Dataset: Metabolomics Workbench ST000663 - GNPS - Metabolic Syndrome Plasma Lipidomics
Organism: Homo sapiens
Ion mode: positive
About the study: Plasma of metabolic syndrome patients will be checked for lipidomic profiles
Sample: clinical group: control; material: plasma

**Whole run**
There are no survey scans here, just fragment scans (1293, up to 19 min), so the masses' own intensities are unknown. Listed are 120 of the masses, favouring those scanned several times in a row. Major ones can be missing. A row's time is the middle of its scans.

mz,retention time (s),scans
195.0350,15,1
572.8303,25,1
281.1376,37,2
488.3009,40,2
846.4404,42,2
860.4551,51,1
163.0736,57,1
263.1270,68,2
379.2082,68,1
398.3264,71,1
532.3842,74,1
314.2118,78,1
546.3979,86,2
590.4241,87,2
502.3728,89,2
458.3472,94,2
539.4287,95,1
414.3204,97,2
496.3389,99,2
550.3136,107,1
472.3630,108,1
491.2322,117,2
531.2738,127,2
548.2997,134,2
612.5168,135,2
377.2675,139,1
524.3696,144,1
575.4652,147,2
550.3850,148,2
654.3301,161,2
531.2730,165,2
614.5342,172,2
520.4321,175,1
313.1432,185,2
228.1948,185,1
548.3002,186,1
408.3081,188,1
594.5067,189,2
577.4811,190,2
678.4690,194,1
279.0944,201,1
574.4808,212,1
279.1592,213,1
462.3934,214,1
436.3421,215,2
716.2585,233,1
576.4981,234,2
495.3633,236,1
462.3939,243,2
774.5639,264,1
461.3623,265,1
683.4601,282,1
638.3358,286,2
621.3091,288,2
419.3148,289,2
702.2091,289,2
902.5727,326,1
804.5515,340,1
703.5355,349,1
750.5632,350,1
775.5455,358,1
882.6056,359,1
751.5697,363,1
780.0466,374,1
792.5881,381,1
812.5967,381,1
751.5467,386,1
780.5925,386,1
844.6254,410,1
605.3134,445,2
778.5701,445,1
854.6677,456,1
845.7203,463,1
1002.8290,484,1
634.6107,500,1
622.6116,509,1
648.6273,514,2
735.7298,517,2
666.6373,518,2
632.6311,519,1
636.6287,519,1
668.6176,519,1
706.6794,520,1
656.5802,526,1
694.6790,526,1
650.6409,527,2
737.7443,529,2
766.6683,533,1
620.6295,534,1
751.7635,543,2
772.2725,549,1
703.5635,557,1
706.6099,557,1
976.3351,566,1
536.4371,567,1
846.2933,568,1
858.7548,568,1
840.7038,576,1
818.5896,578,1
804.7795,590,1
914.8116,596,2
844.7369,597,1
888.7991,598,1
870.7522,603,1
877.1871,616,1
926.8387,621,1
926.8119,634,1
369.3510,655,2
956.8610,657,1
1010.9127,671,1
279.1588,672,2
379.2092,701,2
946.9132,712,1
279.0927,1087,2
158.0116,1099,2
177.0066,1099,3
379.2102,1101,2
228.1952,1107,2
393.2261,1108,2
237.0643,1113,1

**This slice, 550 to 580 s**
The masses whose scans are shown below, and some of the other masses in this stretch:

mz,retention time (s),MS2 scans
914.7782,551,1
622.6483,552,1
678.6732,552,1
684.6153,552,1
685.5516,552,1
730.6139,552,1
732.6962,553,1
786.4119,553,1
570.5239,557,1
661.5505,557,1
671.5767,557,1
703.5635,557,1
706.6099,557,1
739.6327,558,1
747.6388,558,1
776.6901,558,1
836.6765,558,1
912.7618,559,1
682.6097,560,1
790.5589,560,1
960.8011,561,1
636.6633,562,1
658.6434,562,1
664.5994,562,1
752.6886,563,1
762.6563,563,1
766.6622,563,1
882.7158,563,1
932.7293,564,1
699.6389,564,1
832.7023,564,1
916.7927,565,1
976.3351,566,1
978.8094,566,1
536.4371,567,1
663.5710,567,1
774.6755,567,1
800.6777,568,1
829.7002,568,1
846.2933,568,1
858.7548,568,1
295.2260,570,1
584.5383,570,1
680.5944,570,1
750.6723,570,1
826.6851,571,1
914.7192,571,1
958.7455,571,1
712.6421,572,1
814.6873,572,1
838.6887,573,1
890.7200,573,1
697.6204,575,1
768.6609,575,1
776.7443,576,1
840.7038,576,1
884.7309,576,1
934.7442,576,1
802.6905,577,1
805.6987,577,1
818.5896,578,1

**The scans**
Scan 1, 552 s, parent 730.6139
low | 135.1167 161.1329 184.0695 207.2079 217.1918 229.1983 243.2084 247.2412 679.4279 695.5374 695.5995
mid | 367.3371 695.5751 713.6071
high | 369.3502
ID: Probably CE 22:6;O, C49H76O3, as [M+NH4]+. (p = 0.81).
Assigned peaks: 713.6071: C49H79NO2+•; 695.5751: C49H75O2+ (loss of H2O + NH3); 369.3502: C27H45+; 367.3371: C27H43+; 135.1167: C10H15+

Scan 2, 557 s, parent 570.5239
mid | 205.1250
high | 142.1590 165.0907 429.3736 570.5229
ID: Ion formula C38H68NO2+; adduct and structure open. (p = 0.94).
Assigned peaks: 570.5229: precursor; 429.3736: C29H49O2+; 165.0907: C10H13O2+; 142.1590: C9H20N+

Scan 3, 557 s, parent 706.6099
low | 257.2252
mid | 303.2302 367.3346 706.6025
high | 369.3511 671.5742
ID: Lipid CE 20:4;O (C47H76O3, [M+NH4]+); chains and positions are not fixed. (p = 0.98).
Assigned peaks: 671.5742: C47H75O2+ (loss of H2O + NH3); 369.3511: C27H45+; 367.3346: C27H43+; 303.2302: C20H31O2+

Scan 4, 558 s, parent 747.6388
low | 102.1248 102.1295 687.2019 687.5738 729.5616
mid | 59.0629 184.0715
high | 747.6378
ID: Fragments are those of a sphingomyelin. Mass fits SM 37:0;O2, C42H87N2O6P, as [M+H]+.

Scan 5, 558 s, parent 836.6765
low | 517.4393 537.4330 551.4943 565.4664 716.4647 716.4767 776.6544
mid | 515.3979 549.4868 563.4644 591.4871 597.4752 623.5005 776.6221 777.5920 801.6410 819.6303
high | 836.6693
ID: Mass differences fit H2O + NH3 to 801.6410, C2H4O2 to 776.6544.

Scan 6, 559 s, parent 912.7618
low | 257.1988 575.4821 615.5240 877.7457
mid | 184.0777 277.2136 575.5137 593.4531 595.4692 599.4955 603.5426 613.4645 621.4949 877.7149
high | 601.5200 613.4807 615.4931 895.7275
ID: Ion formula C57H102NO7+; adduct and structure open.

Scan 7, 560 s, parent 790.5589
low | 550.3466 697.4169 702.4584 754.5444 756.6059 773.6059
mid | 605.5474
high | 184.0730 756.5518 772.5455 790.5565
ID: Tentative composition C42H81NO10P+. (p = 0.69).
Assigned peaks: 790.5565: precursor; 772.5455: C42H79NO9P+ (loss of H2O); 605.5474: C39H73O4+; 184.0730: C5H15NO4P+

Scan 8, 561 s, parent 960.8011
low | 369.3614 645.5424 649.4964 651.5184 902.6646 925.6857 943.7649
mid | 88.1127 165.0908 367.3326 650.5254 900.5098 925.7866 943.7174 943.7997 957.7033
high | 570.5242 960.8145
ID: Tentative composition C62H106NO6+. (p = 0.54).
Assigned peaks: 943.7997: C62H105NO5+•; 925.7866: C62H103NO4+•; 650.5254: C43H70O4+•; 645.5424: C41H73O5+; 570.5242: C38H68NO2+; 165.0908: C10H13O2+

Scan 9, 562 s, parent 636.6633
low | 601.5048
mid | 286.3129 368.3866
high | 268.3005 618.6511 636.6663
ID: [M+H]+ of C42H85NO2; a weak lead is N-[(2S,3R)-3-hydroxyoctadecan-2-yl]tetracosanamide, CCCCCCCCCCCCCCCCCCCCCCCC(=O)NC(C)C(O)CCCCCCCCCCCCCCC or something close to it. (p = 0.53).
Assigned peaks: 636.6663: precursor; 618.6511: C42H84NO+ (loss of H2O); 368.3866: C24H50NO+; 268.3005: C18H38N+

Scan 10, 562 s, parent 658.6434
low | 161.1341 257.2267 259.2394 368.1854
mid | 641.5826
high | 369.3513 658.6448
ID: Comes out with scan 9, and together they fit one molecule, C42H85NO2, as [M+H]+ there and [M+Na]+ here. That would make the ion C42H85NNaO2+.

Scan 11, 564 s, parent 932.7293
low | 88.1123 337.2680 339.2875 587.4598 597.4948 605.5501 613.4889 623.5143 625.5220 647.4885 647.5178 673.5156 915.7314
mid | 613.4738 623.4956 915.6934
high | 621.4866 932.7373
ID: Tentative composition C59H98NO7+. (p = 0.59).
Assigned peaks: 932.7373: precursor; 915.7314: C59H97NO6+•; 673.5156: C45H69O4+; 647.4885: C39H67O7+; 623.5143: C45H67O+; 621.4866: C41H65O4+; 613.4738: C38H63NO5+•; 605.5501: C39H73O4+; 339.2875: C21H39O3+

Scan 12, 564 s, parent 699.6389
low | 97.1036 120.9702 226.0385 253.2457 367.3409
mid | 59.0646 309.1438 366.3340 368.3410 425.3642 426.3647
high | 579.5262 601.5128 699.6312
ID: Reads as inorganic or metal-containing ion. (p = 0.80)

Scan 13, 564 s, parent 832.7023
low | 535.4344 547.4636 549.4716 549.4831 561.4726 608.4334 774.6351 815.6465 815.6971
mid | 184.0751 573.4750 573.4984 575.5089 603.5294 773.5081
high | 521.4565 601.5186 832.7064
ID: Tentative composition C51H94NO7+. This scan alone may not settle the call. (p = 0.74).
Assigned peaks: 832.7064: precursor; 601.5186: C39H69O4+; 561.4726: C32H65O7+; 549.4716: C31H65O7+; 535.4344: C33H59O5+; 521.4565: C33H61O4+; 184.0751: C12H10NO+

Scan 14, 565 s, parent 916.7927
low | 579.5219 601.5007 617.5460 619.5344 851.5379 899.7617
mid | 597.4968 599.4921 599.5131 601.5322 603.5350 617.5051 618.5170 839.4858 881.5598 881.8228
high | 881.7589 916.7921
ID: Tentative composition C57H106NO7+.
Assigned peaks: 916.7921: precursor; 881.7589: C57H101O6+ (loss of H2O + NH3); 617.5460: C40H73O4+; 617.5051: C38H67NO5+•; 603.5350: C39H71O4+; 601.5007: C35H69O7+

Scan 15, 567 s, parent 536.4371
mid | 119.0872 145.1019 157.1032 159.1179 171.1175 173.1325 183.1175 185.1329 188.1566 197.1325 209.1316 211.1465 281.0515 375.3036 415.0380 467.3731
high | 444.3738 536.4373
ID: Low-mass fragments fit 173.1325 C13H17+, 171.1175 C13H15+, 159.1179 C12H15+, 145.1019 C11H13+.

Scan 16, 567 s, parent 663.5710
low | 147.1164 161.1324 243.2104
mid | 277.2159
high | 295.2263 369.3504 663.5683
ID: Likely formula C45H74O3 ([M+H]+, ion C45H75O3+). (p = 1.00).
Assigned peaks: 663.5683: precursor; 369.3504: C27H45+; 295.2263: C18H31O3+; 277.2159: C18H29O2+
Candidates for C45H74O3 [M+H]+, with the chance of each: CCCCCc1oc(CCCCCCC(=O)OC2CCC3(C)C(=CCC4C3CCC3(C)C(C(C)CCCC(C)C)CCC43)C2)c(C)c1C (14%); not listed (86%)

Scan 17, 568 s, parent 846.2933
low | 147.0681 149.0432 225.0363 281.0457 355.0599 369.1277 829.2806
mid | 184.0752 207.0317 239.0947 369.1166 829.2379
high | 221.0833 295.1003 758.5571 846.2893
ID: Reads as siloxane background ion. This scan alone may not settle the call. (p = 0.93)

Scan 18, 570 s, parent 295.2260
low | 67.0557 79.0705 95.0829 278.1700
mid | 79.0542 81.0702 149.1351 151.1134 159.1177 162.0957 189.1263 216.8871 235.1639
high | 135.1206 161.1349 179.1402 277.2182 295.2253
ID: Ion formula C18H31O3+; adduct and structure open. This scan alone may not settle the call.

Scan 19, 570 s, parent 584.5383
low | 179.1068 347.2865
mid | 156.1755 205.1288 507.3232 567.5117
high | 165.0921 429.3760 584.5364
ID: Low-mass fragments fit 165.0921 C10H13O2+, 156.1755 C10H22N+.

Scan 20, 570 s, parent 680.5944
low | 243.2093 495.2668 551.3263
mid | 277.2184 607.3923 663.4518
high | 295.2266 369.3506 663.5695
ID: Elutes with scan 16, and the two masses fit one molecule, C45H74O3, as [M+H]+ there and [M+NH4]+ here. That would make the ion C45H78NO3+.
Assigned peaks: 663.5695: C45H75O3+ (loss of NH3); 369.3506: C27H45+; 295.2266: C18H31O3+
Candidates for C45H74O3 [M+NH4]+, with the chance of each: CCCCCc1oc(CCCCCCC(=O)OC2CCC3(C)C(=CCC4C3CCC3(C)C(C(C)CCCC(C)C)CCC43)C2)c(C)c1C (14%); CCCc1oc(CCCCCCCCC(=O)OC2CCC3(C)C(=CCC4C3CCC3(C)C(C(C)CCCC(C)C)CCC43)C2)c(C)c1C (10%); not listed (76%)

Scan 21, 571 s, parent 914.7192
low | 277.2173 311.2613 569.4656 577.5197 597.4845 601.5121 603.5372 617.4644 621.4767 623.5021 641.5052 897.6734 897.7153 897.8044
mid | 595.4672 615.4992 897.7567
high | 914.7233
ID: Tentative composition C59H96NO6+. (p = 0.89).
Assigned peaks: 914.7233: precursor; 897.7153: C59H95NO5+•; 641.5052: C40H67NO5+•; 623.5021: C41H67O4+; 621.4767: C40H63NO4+•; 617.4644: C37H63NO6+•; 615.4992: C39H67O5+; 597.4845: C39H65O4+; 577.5197: C37H69O4+; 311.2613: C22H33N+•; 277.2173: C18H29O2+

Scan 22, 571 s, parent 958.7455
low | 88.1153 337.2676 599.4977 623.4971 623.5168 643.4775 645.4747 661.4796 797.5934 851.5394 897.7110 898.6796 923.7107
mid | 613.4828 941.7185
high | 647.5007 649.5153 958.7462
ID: Mass differences fit NH3 to 941.7185, H2O + NH3 to 923.7107.

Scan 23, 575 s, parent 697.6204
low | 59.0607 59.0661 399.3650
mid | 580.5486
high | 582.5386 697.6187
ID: Reads as inorganic or metal-containing ion. (p = 0.80)

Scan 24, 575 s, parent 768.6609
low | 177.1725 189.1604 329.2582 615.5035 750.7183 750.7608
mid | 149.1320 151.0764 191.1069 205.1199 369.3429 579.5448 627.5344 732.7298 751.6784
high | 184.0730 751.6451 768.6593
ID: Low-mass fragments fit 149.1320 C11H17+.

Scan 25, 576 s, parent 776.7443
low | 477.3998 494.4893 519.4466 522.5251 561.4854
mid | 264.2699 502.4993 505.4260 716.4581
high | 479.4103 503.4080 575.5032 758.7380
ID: Ion formula C50H98NO4+; adduct and structure open. This scan alone may not settle the call.

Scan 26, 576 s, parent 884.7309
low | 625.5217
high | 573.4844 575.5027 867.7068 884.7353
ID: Tentative composition C55H98NO7+.
Assigned peaks: 884.7353: precursor; 867.7068: C55H95O7+ (loss of NH3); 625.5217: C41H69O4+; 575.5027: C37H67O4+; 573.4844: C37H65O4+

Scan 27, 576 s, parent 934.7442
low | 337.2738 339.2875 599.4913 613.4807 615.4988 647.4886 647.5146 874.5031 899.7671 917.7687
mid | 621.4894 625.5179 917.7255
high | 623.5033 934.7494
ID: Likely formula C59H96O7 ([M+NH4]+, ion C59H100NO7+). (p = 0.87). Class: Glycerolipids.
Assigned peaks: 934.7494: precursor; 917.7255: C59H97O7+ (loss of NH3); 625.5179: C41H69O4+; 623.5033: C41H67O4+; 621.4894: C41H65O4+; 615.4988: C39H67O5+; 613.4807: C39H65O5+; 339.2875: C21H39O3+

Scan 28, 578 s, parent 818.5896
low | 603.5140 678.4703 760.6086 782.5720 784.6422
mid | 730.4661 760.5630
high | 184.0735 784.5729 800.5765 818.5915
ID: Likely formula C44H84NO10P ([M+H]+, ion C44H85NO10P+). (p = 0.72).
Assigned peaks: 818.5915: precursor; 800.5765: C44H83NO9P+ (loss of H2O); 184.0735: C5H15NO4P+

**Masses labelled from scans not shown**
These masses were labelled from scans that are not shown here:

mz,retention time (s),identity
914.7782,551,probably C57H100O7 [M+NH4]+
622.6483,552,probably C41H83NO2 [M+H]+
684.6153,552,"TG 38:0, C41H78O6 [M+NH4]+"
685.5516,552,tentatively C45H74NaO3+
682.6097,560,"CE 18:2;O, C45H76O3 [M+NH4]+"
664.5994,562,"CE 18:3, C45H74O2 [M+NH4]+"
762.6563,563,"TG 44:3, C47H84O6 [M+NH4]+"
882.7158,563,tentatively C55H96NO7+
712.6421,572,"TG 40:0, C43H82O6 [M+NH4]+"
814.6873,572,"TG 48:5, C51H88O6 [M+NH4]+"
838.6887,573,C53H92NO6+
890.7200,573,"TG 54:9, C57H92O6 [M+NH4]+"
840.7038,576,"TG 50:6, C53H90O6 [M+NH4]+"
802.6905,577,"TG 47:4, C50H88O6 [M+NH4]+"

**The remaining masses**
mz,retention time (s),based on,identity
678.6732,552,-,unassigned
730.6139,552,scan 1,"likely CE 22:6;O, C49H76O3 [M+NH4]+"
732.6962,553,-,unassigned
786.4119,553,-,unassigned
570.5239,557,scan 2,C38H68NO2+
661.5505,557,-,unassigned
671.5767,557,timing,probably [M+H-H2O]+ of the molecule that gives 706.6099 (CE 20:4;O)
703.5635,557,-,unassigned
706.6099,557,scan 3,"CE 20:4;O, C47H76O3 [M+NH4]+"
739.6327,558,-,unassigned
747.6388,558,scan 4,"SM 37:0;O2, C42H87N2O6P [M+H]+"
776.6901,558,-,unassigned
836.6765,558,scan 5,unassigned
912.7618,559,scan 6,probably C57H102NO7+
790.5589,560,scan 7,tentatively C42H81NO10P+
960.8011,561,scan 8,tentatively C62H106NO6+
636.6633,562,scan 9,"tentatively N-[(2S,3R)-3-hydroxyoctadecan-2-yl]tetracosanamide or an isomer, C42H85NO2 [M+H]+"
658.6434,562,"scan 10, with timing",probably [M+Na]+ of the molecule that gives 636.6633 (C42H85NO2)
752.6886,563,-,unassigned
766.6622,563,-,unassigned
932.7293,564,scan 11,tentatively C59H98NO7+
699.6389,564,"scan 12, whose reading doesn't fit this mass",unassigned
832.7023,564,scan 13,tentatively C51H94NO7+
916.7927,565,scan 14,tentatively C57H106NO7+
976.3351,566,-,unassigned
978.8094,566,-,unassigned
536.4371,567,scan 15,unassigned
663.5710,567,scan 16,probably C45H74O3 [M+H]+
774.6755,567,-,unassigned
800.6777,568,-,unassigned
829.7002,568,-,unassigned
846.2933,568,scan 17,probably a siloxane background ion
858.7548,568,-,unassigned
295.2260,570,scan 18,probably C18H31O3+
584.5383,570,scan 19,unassigned
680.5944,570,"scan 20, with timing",probably [M+NH4]+ of the molecule that gives 663.5710 (C45H74O3)
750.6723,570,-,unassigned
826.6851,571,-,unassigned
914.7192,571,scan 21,tentatively C59H96NO6+
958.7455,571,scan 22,unassigned
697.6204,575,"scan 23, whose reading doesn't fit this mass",unassigned
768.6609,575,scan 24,unassigned
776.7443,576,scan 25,probably C50H98NO4+
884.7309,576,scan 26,tentatively C55H98NO7+
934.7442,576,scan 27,probably C59H96O7 [M+NH4]+
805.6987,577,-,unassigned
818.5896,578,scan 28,probably C44H84NO10P [M+H]+

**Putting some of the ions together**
- At 557 s, 2 masses probably come from one molecule, CE 20:4;O (C47H76O3): 706.6099 [M+NH4]+ and 671.5767 [M+H-H2O]+.
- At 562 s, 2 masses probably come from one molecule, tentatively N-[(2S,3R)-3-hydroxyoctadecan-2-yl]tetracosanamide or an isomer (C42H85NO2): 636.6633 [M+H]+ and 658.6434 [M+Na]+.
- At 567 s, 2 masses probably come from one molecule, C45H74O3: 663.5710 [M+H]+ and 680.5944 [M+NH4]+.